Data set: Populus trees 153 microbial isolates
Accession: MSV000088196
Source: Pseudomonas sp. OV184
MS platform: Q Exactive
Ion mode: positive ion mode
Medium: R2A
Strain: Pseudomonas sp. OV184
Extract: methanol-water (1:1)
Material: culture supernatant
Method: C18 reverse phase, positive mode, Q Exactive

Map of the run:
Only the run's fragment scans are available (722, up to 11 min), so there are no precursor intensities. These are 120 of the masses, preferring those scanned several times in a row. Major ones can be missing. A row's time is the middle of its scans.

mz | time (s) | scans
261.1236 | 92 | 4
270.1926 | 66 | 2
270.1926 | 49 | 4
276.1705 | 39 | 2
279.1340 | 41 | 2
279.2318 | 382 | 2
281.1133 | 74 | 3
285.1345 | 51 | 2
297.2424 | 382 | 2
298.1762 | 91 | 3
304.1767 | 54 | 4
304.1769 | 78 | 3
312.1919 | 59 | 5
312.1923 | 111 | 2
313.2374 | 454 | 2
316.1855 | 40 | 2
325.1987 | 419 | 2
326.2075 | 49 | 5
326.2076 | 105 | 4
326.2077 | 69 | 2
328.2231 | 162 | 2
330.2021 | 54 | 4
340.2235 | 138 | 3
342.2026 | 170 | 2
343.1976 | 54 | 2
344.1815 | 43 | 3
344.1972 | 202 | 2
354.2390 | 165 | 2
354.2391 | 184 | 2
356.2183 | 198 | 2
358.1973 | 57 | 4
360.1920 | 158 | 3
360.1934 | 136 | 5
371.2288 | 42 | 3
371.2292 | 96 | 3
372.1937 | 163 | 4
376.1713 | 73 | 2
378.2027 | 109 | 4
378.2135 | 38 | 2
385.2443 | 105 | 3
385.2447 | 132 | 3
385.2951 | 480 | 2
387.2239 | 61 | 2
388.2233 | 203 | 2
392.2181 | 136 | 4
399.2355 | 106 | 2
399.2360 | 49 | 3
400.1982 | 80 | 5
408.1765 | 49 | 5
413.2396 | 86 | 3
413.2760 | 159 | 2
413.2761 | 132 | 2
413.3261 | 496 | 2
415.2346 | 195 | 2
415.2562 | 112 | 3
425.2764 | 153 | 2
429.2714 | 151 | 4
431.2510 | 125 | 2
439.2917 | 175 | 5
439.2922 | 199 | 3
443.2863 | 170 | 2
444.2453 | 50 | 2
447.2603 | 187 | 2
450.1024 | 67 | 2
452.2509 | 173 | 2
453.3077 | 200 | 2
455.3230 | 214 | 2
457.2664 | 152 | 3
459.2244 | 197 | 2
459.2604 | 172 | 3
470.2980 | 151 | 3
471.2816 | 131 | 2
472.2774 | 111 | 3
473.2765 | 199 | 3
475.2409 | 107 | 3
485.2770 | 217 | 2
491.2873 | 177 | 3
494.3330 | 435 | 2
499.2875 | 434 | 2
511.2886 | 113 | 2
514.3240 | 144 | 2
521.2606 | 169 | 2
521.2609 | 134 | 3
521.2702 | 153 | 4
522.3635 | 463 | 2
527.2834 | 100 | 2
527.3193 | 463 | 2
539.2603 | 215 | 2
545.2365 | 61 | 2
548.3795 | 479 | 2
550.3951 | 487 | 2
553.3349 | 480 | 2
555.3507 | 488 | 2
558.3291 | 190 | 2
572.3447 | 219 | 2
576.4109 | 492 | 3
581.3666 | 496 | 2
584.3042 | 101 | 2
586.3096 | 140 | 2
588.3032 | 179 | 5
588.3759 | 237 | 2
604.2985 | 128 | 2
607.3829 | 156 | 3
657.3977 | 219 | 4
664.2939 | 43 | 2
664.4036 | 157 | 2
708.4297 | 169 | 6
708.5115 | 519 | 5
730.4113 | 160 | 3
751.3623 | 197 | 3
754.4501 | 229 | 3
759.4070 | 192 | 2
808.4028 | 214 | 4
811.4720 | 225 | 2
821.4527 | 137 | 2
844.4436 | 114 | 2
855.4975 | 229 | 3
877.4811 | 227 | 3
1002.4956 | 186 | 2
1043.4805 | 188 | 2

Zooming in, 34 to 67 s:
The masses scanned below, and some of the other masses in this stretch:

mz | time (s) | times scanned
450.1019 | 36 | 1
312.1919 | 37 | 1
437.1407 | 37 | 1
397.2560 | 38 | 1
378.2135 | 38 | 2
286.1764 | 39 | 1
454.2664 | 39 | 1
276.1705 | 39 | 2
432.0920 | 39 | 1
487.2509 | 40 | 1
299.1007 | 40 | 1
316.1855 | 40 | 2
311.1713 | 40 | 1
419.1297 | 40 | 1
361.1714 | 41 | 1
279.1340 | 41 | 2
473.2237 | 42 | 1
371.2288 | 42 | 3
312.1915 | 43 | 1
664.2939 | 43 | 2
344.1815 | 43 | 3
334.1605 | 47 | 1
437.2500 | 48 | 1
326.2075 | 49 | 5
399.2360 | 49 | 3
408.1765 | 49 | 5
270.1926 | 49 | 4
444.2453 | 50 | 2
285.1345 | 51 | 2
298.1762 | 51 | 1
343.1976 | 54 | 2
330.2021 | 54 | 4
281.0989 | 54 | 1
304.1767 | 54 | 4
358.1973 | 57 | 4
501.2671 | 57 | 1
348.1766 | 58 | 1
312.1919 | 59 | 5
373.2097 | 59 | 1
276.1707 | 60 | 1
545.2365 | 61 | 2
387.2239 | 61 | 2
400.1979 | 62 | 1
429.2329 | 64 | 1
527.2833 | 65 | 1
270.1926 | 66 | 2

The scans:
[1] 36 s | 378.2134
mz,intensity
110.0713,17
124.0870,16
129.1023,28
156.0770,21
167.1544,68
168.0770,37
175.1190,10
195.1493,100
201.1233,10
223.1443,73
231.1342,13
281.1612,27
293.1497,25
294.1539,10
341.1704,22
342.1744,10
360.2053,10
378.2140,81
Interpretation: Ion formula C18H28N5O4+; adduct and structure open. Confidence 0.91.

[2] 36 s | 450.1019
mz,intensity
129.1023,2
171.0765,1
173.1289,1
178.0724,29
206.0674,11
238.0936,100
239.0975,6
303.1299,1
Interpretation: Fragments: 238.0936 C9H12N5O3+, 178.0724 C7H8N5O+. Ion formula C14H21N5O10P+; adduct and structure open. Confidence 0.94. Class: Purine nucleotides.

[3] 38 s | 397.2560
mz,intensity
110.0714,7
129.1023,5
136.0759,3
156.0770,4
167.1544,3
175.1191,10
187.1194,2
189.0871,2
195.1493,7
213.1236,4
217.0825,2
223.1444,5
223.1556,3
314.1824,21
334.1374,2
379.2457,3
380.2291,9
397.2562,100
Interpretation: Likely formula C18H32N6O4 ([M+H]+, ion C18H33N6O4+). Confidence 0.72.

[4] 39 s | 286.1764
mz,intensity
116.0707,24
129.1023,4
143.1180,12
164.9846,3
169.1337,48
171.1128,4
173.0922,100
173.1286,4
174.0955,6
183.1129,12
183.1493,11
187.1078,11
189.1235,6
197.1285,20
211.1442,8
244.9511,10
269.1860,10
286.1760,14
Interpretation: Likely formula C13H23N3O4 ([M+H]+, ion C13H24N3O4+). Confidence 0.99.

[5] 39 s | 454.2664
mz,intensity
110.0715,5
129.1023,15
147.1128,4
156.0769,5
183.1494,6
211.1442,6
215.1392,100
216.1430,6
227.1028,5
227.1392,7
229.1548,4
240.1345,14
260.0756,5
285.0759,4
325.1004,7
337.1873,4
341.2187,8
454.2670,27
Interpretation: Likely formula C21H35N5O6 ([M+H]+, ion C21H36N5O6+). Confidence 0.92. Class: Polypeptides.
Candidates for C21H35N5O6 [M+H]+, with the chance of each: CC(C)C(NC(=O)C1CCCN1C(=O)C(CCCCN)NC(=O)C1CCC(=O)N1)C(=O)O (in silico): 22%; none of these: 78%

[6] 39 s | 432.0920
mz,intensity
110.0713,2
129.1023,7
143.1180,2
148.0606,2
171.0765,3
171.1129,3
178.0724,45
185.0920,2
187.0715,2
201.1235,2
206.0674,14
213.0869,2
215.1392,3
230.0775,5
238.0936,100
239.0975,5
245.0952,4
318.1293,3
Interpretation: Assigned ions: 238.0936 C9H12N5O3+, 206.0674 C8H8N5O2+, 178.0724 C7H8N5O+. Best ion formula, uncertain: C14H19N5O9P+. Confidence 0.64.
Candidates for C14H18N5O9P [M+H]+, with the chance of each: COC(=O)C(C)Nc1nc2c(ncn2C2OC3COP(=O)(O)OC3C2O)c(=O)[nH]1 (in silico): 12%; none of these: 88%

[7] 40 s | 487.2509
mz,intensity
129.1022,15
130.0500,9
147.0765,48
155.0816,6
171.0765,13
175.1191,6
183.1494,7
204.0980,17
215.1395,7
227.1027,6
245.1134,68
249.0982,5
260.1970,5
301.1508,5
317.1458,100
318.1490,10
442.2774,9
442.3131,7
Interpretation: Likely formula C20H34N6O8 ([M+H]+, ion C20H35N6O8+). Confidence 0.99.

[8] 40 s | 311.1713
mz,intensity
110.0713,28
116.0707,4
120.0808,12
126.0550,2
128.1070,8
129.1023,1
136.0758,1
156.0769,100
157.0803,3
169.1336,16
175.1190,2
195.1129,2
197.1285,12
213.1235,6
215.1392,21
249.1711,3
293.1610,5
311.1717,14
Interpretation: Likely formula C14H22N4O4 ([M+H]+, ion C14H23N4O4+). Confidence 0.99. Class: Carboxylic acids and derivatives.

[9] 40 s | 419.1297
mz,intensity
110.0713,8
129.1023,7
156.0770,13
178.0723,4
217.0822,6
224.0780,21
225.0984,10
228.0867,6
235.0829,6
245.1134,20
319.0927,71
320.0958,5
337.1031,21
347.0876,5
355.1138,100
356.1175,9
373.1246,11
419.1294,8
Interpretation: Neutral losses: CH2O2 to 373.1246, CH2O2 + H2O to 355.1138. Likely formula C16H22N2O11 ([M+H]+, ion C16H23N2O11+). Confidence 0.74.

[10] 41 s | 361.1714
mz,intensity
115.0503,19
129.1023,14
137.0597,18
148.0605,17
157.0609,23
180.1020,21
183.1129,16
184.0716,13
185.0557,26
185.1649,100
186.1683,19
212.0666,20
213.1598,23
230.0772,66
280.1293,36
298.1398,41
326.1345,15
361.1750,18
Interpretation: Assigned product ions: 298.1398 C13H20N3O5+, 280.1293 C13H18N3O4+, 230.0772 C8H12N3O5+, 213.1598 C11H21N2O2+, 185.1649 C10H21N2O+, 185.0557 C7H9N2O4+. Likely formula C14H24N4O7 ([M+H]+, ion C14H25N4O7+). Confidence 0.94.

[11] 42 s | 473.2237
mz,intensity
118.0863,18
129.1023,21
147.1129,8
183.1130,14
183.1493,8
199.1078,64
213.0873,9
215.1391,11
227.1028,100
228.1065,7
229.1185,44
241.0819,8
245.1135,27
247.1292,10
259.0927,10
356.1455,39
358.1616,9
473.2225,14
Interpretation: Likely formula C20H32N4O9 ([M+H]+, ion C20H33N4O9+). Confidence 0.96.

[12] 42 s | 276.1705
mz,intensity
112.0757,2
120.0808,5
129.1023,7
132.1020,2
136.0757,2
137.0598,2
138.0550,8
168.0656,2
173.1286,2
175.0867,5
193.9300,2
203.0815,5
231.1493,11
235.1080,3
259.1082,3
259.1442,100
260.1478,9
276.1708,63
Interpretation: Likely formula C15H21N3O2 ([M+H]+, ion C15H22N3O2+). Confidence 0.72. Class: Carboxylic acids and derivatives.
Candidates for C15H21N3O2 [M+H]+, with the chance of each: 3-(4-aminobutyl)-6-benzylpiperazine-2,5-dione, NCCCCC1NC(=O)C(Cc2ccccc2)NC1=O: 39%; none of these: 61%

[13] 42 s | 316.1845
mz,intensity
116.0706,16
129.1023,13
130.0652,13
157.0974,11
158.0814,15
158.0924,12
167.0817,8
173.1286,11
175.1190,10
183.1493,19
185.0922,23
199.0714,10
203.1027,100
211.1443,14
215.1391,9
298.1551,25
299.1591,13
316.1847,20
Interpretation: Neutral losses: NH3 to 299.1591. By mass alone: 173.1286 C8H17N2O2+, 130.0652 C9H8N+, 116.0706 C5H10NO2+.

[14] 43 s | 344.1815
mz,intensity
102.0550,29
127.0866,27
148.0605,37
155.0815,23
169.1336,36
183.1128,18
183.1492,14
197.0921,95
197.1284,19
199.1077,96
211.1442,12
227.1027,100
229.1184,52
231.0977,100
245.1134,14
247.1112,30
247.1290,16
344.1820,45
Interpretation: Assigned product ions: 231.0977 C9H15N2O5+, 227.1027 C10H15N2O4+, 199.1077 C9H15N2O3+, 197.0921 C9H13N2O3+. Likely formula C15H25N3O6 ([M+H]+, ion C15H26N3O6+). Confidence 1.00.

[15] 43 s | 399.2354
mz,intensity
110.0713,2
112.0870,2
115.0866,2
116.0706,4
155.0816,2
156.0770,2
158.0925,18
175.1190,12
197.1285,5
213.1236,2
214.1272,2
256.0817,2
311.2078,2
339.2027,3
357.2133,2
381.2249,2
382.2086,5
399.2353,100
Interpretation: Likely formula C17H30N6O5 ([M+H]+, ion C17H31N6O5+). Confidence 0.97.

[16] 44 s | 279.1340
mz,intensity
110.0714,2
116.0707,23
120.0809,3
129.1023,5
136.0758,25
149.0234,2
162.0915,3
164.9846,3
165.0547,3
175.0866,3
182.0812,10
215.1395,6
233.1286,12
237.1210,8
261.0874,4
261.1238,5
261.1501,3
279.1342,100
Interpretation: Ion formula C14H19N2O4+; adduct and structure open. Confidence 1.00.

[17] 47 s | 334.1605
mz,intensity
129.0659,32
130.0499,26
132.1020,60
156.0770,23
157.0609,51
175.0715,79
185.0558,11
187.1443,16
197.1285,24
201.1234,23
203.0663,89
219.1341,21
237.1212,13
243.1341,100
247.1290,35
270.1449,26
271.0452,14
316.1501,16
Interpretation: Likely formula C13H23N3O7 ([M+H]+, ion C13H24N3O7+). Confidence 0.99.

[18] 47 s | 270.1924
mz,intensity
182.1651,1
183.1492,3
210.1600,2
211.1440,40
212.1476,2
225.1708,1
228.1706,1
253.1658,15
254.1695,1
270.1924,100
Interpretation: Assigned product ions: 253.1658 C12H21N4O2+, 211.1440 C11H19N2O2+, 210.1600 C11H20N3O+, 183.1492 C10H19N2O+. Likely formula C12H23N5O2 ([M+H]+, ion C12H24N5O2+). Confidence 0.99. Class: Carboxylic acids and derivatives.
Candidates for C12H23N5O2 [M+H]+, with the chance of each: cyclo(L-Leu-Arg), CC(C)CC1NC(=O)C(CCCNC(=N)N)NC1=O: 43%; CCC(C)C1NC(=O)C(CCCNC(=N)N)NC1=O (in silico): 4%; none of these: 53%

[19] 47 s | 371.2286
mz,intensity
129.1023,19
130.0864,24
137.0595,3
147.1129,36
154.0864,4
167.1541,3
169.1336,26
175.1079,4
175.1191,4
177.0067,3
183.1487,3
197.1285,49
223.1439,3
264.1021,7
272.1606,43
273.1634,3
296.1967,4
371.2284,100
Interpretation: Likely formula C17H30N4O5 ([M+H]+, ion C17H31N4O5+). Confidence 0.88.
Candidates for C17H30N4O5 [M+H]+, with the chance of each: Pyroglutamylisoleucyllysine, CCC(C)C(NC(=O)C1CCC(=O)N1)C(=O)NC(CCCCN)C(=O)O: 23%; PyroGlu-Leu-Lys, CC(C)CC(NC(=O)C1CCC(=O)N1)C(=O)NC(CCCCN)C(=O)O: 18%; none of these: 59%

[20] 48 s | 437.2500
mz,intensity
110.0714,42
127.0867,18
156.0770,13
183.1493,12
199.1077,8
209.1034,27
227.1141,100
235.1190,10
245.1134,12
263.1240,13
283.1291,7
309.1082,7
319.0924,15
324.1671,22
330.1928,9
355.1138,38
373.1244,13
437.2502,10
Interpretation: Peaks explained: 324.1671 C14H22N5O4+, 227.1141 C9H15N4O3+, 209.1034 C9H13N4O2+, 110.0714 C5H8N3+. Likely formula C20H32N6O5 ([M+H]+, ion C20H33N6O5+). Confidence 0.94. Class: Polypeptides.

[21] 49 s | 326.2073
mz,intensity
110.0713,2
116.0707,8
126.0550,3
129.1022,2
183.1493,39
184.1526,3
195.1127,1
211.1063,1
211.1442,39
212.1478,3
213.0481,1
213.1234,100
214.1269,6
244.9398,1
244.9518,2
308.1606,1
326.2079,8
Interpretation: Likely formula C16H27N3O4 ([M+H]+, ion C16H28N3O4+). Confidence 1.00. Class: Polypeptides.
Candidates for C16H27N3O4 [M+H]+, with the chance of each: Ile-Pro-Pro, CCC(C)C(N)C(=O)N1CCCC1C(=O)N1CCCC1C(=O)O: 47%; Leu-Pro-Pro, CC(C)CC(N)C(=O)N1CCCC1C(=O)N1CCCC1C(=O)O: 32%; none of these: 21%

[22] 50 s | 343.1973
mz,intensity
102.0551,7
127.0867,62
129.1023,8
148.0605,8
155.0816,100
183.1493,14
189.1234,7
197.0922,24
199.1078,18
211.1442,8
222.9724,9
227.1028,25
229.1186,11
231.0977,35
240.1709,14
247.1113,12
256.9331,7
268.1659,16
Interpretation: Peaks explained: 231.0977 C9H15N2O5+, 155.0816 C7H11N2O2+, 127.0867 C6H11N2O+. Likely formula C15H26N4O5 ([M+H]+, ion C15H27N4O5+). Confidence 0.99. Class: Polypeptides.

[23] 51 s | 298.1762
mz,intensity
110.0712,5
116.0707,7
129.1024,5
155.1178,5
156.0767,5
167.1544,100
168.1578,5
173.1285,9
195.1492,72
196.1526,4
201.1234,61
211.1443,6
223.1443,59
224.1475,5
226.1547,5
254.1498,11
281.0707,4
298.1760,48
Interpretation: Assigned product ions: 254.1498 C12H20N3O3+, 223.1443 C12H19N2O2+, 201.1234 C9H17N2O3+, 195.1492 C11H19N2O+, 173.1285 C8H17N2O2+, 167.1544 C10H19N2+. Best ion formula, uncertain: C14H24N3O4+. Confidence 0.52.

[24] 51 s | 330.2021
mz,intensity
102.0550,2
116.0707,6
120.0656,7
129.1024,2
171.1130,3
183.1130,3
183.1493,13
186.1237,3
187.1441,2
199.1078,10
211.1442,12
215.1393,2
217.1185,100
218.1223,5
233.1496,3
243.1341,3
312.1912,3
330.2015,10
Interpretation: Likely formula C15H27N3O5 ([M+H]+, ion C15H28N3O5+). Confidence 0.97. Class: Carboxylic acids and derivatives.

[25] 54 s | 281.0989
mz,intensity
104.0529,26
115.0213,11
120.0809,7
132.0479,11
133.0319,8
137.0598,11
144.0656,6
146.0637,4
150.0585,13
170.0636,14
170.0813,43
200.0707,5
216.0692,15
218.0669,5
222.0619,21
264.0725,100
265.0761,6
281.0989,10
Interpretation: Likely formula C10H20N2O3S2 ([M+H]+, ion C10H21N2O3S2+). Confidence 0.94. Class: Carboxylic acids and derivatives.

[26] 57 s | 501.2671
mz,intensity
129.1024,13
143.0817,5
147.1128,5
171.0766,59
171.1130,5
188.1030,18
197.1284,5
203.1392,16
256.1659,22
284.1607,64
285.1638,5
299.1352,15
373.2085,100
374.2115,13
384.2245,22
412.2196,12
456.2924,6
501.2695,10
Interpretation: Assigned ions: 384.2245 C17H30N5O5+, 373.2085 C16H29N4O6+, 284.1607 C13H22N3O4+, 256.1659 C12H22N3O3+, 188.1030 C7H14N3O3+, 171.0766 C7H11N2O3+. Likely formula C21H36N6O8 ([M+H]+, ion C21H37N6O8+). Confidence 0.91.

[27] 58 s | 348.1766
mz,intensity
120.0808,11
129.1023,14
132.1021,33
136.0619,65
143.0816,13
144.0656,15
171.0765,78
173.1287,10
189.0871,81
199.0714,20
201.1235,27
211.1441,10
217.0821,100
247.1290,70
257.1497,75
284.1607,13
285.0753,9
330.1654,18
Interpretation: Likely formula C14H25N3O7 ([M+H]+, ion C14H26N3O7+). Confidence 0.99.

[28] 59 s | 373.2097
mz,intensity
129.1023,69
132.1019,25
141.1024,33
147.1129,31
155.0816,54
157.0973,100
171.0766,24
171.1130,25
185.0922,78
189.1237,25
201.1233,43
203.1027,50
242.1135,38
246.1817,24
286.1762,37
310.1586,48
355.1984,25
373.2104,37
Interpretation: Likely formula C16H28N4O6 ([M+H]+, ion C16H29N4O6+). Confidence 0.98. Class: Polypeptides.

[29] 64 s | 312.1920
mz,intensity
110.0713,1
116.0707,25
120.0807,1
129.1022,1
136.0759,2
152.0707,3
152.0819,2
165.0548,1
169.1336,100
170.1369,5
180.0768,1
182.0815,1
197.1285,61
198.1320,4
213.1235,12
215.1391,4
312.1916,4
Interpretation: Tentatively Pro-Val-Pro, CC(C)C(NC(=O)C1CCCN1)C(=O)N1CCCC1C(=O)O or a related isomer (C15H25N3O4, [M+H]+). Confidence 0.52.
Candidates for C15H25N3O4 [M+H]+, with the chance of each: Pro-Val-Pro, CC(C)C(NC(=O)C1CCCN1)C(=O)N1CCCC1C(=O)O: 42%; Val-pro-pro, CC(C)C(N)C(=O)N1CCCC1C(=O)N1CCCC1C(=O)O: 11%; none of these: 47%

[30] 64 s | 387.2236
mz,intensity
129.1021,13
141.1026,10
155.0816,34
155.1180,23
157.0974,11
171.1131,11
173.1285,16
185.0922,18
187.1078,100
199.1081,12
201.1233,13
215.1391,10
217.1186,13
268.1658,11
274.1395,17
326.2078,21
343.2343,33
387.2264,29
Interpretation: Likely formula C17H30N4O6 ([M+H]+, ion C17H31N4O6+). Confidence 0.97.

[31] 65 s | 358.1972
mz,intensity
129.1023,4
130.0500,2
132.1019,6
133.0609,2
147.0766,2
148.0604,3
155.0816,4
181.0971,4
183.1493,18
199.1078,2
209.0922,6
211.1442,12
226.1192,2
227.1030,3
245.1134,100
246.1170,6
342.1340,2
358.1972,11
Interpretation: Tentatively Ile-Pro-Glu, CCC(C)C(N)C(=O)N1CCCC1C(=O)NC(CCC(=O)O)C(=O)O or a related isomer (C16H27N3O6, [M+H]+). Confidence 0.52.
Candidates for C16H27N3O6 [M+H]+, with the chance of each: Ile-Pro-Glu, CCC(C)C(N)C(=O)N1CCCC1C(=O)NC(CCC(=O)O)C(=O)O: 16%; Leu-Pro-Glu, CC(C)CC(N)C(=O)N1CCCC1C(=O)NC(CCC(=O)O)C(=O)O: 10%; none of these: 74%

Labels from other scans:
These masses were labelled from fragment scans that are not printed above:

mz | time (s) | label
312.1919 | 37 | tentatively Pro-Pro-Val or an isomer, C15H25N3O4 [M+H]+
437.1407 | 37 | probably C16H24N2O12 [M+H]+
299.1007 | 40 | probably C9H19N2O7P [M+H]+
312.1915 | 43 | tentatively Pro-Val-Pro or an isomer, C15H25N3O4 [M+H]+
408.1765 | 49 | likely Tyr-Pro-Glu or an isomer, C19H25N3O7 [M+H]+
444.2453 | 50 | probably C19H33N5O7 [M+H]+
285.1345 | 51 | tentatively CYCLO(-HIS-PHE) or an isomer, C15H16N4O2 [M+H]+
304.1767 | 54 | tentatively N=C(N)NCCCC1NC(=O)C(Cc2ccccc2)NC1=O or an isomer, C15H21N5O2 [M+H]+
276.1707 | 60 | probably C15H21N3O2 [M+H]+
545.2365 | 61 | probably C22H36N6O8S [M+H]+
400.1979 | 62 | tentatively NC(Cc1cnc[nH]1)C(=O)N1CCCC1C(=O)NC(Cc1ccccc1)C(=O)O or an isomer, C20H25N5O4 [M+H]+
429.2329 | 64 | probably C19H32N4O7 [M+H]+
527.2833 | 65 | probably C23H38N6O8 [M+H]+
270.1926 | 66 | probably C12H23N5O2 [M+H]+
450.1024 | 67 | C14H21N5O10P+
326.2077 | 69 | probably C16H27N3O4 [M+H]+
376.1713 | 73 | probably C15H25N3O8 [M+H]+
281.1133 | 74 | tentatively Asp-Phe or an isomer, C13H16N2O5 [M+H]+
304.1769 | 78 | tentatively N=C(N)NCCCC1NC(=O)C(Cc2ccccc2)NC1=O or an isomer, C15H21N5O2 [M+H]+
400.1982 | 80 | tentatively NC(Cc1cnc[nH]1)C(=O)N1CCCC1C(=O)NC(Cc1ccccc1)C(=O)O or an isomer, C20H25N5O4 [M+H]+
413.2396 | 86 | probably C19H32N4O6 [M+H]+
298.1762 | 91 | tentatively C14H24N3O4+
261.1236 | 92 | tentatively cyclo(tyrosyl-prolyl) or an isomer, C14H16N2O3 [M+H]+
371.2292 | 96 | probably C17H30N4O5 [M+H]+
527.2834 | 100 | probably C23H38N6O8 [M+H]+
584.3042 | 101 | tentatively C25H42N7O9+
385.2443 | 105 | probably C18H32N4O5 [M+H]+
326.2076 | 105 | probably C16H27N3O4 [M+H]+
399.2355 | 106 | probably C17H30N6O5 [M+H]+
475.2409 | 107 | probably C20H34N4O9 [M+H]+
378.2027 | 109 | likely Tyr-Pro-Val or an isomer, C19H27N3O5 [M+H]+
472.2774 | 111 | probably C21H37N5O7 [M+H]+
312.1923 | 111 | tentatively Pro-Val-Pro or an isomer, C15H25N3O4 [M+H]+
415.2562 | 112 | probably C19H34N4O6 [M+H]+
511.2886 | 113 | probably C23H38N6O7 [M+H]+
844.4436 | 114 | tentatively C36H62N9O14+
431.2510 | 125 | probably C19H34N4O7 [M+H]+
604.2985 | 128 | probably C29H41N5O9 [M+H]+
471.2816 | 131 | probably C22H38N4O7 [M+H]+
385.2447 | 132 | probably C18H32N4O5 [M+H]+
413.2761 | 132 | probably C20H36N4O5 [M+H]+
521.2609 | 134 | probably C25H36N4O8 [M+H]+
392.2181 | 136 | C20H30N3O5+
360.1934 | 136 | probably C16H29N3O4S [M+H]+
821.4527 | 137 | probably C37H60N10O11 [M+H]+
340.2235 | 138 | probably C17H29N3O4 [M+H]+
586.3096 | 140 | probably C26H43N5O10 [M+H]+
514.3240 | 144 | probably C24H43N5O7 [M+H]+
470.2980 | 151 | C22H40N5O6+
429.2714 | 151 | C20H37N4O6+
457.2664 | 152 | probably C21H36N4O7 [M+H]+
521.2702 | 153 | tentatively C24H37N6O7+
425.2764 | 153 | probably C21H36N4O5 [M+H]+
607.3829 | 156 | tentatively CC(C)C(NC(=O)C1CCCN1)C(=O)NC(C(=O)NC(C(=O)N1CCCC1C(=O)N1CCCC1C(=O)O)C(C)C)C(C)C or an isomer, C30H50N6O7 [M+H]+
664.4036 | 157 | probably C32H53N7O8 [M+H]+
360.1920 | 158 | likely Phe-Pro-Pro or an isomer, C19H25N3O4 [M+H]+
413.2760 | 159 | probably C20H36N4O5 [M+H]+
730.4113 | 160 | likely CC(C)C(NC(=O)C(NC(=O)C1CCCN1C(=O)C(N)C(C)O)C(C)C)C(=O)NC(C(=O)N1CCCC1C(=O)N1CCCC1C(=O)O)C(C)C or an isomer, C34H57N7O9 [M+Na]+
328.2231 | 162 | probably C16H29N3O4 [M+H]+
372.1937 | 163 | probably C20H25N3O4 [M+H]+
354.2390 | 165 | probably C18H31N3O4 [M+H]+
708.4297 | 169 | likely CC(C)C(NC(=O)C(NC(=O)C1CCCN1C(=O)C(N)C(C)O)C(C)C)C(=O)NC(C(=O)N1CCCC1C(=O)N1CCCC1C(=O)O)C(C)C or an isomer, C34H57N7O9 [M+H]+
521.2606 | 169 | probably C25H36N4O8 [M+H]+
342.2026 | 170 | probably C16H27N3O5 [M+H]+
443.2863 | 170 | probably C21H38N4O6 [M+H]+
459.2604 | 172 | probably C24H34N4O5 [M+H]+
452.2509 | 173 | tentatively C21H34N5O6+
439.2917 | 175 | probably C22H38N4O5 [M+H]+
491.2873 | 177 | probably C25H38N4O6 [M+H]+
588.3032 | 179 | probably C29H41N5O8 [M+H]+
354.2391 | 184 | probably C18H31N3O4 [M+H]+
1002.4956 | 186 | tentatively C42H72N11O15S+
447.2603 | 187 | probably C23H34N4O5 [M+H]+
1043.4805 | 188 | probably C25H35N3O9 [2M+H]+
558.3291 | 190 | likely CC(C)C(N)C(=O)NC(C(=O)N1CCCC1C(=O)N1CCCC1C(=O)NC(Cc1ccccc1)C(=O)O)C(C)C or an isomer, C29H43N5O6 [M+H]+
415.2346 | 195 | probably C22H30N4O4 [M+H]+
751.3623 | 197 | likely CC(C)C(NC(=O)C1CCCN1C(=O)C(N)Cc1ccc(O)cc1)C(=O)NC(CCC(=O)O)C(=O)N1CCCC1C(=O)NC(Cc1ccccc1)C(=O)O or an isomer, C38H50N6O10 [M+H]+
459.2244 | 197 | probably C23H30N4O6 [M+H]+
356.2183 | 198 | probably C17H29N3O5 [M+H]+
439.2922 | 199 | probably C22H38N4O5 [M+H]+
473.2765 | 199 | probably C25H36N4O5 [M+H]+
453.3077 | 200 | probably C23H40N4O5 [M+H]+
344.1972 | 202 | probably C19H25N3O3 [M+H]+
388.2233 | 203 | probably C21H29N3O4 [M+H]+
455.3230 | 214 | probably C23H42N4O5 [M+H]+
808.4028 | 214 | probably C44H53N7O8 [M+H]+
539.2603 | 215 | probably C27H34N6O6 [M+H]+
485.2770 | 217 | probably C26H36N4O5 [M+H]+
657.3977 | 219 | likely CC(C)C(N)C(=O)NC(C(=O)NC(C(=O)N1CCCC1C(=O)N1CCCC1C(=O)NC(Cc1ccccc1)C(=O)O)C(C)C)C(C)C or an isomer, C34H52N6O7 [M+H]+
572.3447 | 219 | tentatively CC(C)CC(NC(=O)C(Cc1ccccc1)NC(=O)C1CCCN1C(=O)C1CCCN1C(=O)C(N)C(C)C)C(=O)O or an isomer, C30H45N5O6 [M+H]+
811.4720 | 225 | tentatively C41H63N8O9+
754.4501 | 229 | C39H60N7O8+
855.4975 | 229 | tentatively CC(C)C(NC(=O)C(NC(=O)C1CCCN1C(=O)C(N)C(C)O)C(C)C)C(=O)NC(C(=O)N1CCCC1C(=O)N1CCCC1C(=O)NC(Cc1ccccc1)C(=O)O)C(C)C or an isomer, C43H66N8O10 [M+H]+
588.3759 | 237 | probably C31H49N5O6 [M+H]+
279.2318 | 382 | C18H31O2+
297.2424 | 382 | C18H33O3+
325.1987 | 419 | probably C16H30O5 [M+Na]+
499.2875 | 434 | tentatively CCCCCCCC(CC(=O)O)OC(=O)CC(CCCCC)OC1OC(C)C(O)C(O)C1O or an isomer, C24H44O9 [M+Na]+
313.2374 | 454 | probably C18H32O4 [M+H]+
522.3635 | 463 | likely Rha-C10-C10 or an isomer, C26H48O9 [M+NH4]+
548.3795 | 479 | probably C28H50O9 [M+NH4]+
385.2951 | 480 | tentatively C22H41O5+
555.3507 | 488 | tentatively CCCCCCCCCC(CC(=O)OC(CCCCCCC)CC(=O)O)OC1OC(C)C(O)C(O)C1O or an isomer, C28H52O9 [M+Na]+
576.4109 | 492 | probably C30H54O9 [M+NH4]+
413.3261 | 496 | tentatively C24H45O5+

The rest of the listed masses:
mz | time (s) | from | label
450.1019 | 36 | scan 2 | C14H21N5O10P+
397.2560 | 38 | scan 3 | probably C18H32N6O4 [M+H]+
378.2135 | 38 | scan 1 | C18H28N5O4+
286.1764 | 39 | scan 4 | probably C13H23N3O4 [M+H]+
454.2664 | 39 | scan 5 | probably C21H35N5O6 [M+H]+
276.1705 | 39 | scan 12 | probably C15H21N3O2 [M+H]+
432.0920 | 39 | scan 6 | tentatively C14H19N5O9P+
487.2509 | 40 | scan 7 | probably C20H34N6O8 [M+H]+
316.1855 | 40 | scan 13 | unassigned
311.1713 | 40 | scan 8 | probably C14H22N4O4 [M+H]+
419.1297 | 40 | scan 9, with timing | probably [M+H-H2O]+ of the molecule that gives 437.1407 (C16H24N2O12)
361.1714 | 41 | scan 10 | probably C14H24N4O7 [M+H]+
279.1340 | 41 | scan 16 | C14H19N2O4+
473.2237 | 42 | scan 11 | probably C20H32N4O9 [M+H]+
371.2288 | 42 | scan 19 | probably C17H30N4O5 [M+H]+
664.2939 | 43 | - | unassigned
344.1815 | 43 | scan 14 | probably C15H25N3O6 [M+H]+
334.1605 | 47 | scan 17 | probably C13H23N3O7 [M+H]+
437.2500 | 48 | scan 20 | probably C20H32N6O5 [M+H]+
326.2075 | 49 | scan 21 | probably C16H27N3O4 [M+H]+
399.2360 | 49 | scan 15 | probably C17H30N6O5 [M+H]+
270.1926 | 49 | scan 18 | probably C12H23N5O2 [M+H]+
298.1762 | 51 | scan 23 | tentatively C14H24N3O4+
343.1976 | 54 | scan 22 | probably C15H26N4O5 [M+H]+
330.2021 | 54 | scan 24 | probably C15H27N3O5 [M+H]+
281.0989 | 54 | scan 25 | probably C10H20N2O3S2 [M+H]+
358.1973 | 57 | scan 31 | tentatively Ile-Pro-Glu or an isomer, C16H27N3O6 [M+H]+
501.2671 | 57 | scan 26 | probably C21H36N6O8 [M+H]+
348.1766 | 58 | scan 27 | probably C14H25N3O7 [M+H]+
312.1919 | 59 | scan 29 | tentatively Pro-Val-Pro or an isomer, C15H25N3O4 [M+H]+
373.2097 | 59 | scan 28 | probably C16H28N4O6 [M+H]+
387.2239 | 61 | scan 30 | probably C17H30N4O6 [M+H]+
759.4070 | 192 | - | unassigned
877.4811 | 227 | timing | probably [M+Na]+ of the molecule that gives 855.4975 (C43H66N8O10)
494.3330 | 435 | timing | probably [M+NH4]+ of the molecule that gives 499.2875 (C24H44O9)
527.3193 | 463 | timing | probably [M+Na]+ of the molecule that gives 522.3635 (likely Rha-C10-C10 or an isomer)
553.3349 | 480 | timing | probably [M+Na]+ of the molecule that gives 548.3795 (C28H50O9)
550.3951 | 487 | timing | probably [M+NH4]+ of the molecule that gives 555.3507 (C28H52O9)
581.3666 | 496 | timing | probably [M+Na]+ of the molecule that gives 576.4109 (C30H54O9)
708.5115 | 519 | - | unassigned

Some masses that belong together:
- At 37 s, 2 masses probably come from one molecule, C16H24N2O12: 437.1407 [M+H]+ and 419.1297 [M+H-H2O]+.
- At 229 s, 2 masses probably come from one molecule, tentatively CC(C)C(NC(=O)C(NC(=O)C1CCCN1C(=O)C(N)C(C)O)C(C)C)C(=O)NC(C(=O)N1CCCC1C(=O)N1CCCC1C(=O)NC(Cc1ccccc1)C(=O)O)C(C)C or an isomer (C43H66N8O10): 855.4975 [M+H]+ and 877.4811 [M+Na]+.
- At 434 s, 2 masses probably come from one molecule, tentatively CCCCCCCC(CC(=O)O)OC(=O)CC(CCCCC)OC1OC(C)C(O)C(O)C1O or an isomer (C24H44O9): 499.2875 [M+Na]+ and 494.3330 [M+NH4]+.
- At 463 s, 2 masses probably come from one molecule, likely Rha-C10-C10 or an isomer (C26H48O9): 522.3635 [M+NH4]+ and 527.3193 [M+Na]+.
- At 479 s, 2 masses probably come from one molecule, C28H50O9: 548.3795 [M+NH4]+ and 553.3349 [M+Na]+.
- At 488 s, 2 masses probably come from one molecule, tentatively CCCCCCCCCC(CC(=O)OC(CCCCCCC)CC(=O)O)OC1OC(C)C(O)C(O)C1O or an isomer (C28H52O9): 555.3507 [M+Na]+ and 550.3951 [M+NH4]+.
- At 492 s, 2 masses probably come from one molecule, C30H54O9: 576.4109 [M+NH4]+ and 581.3666 [M+Na]+.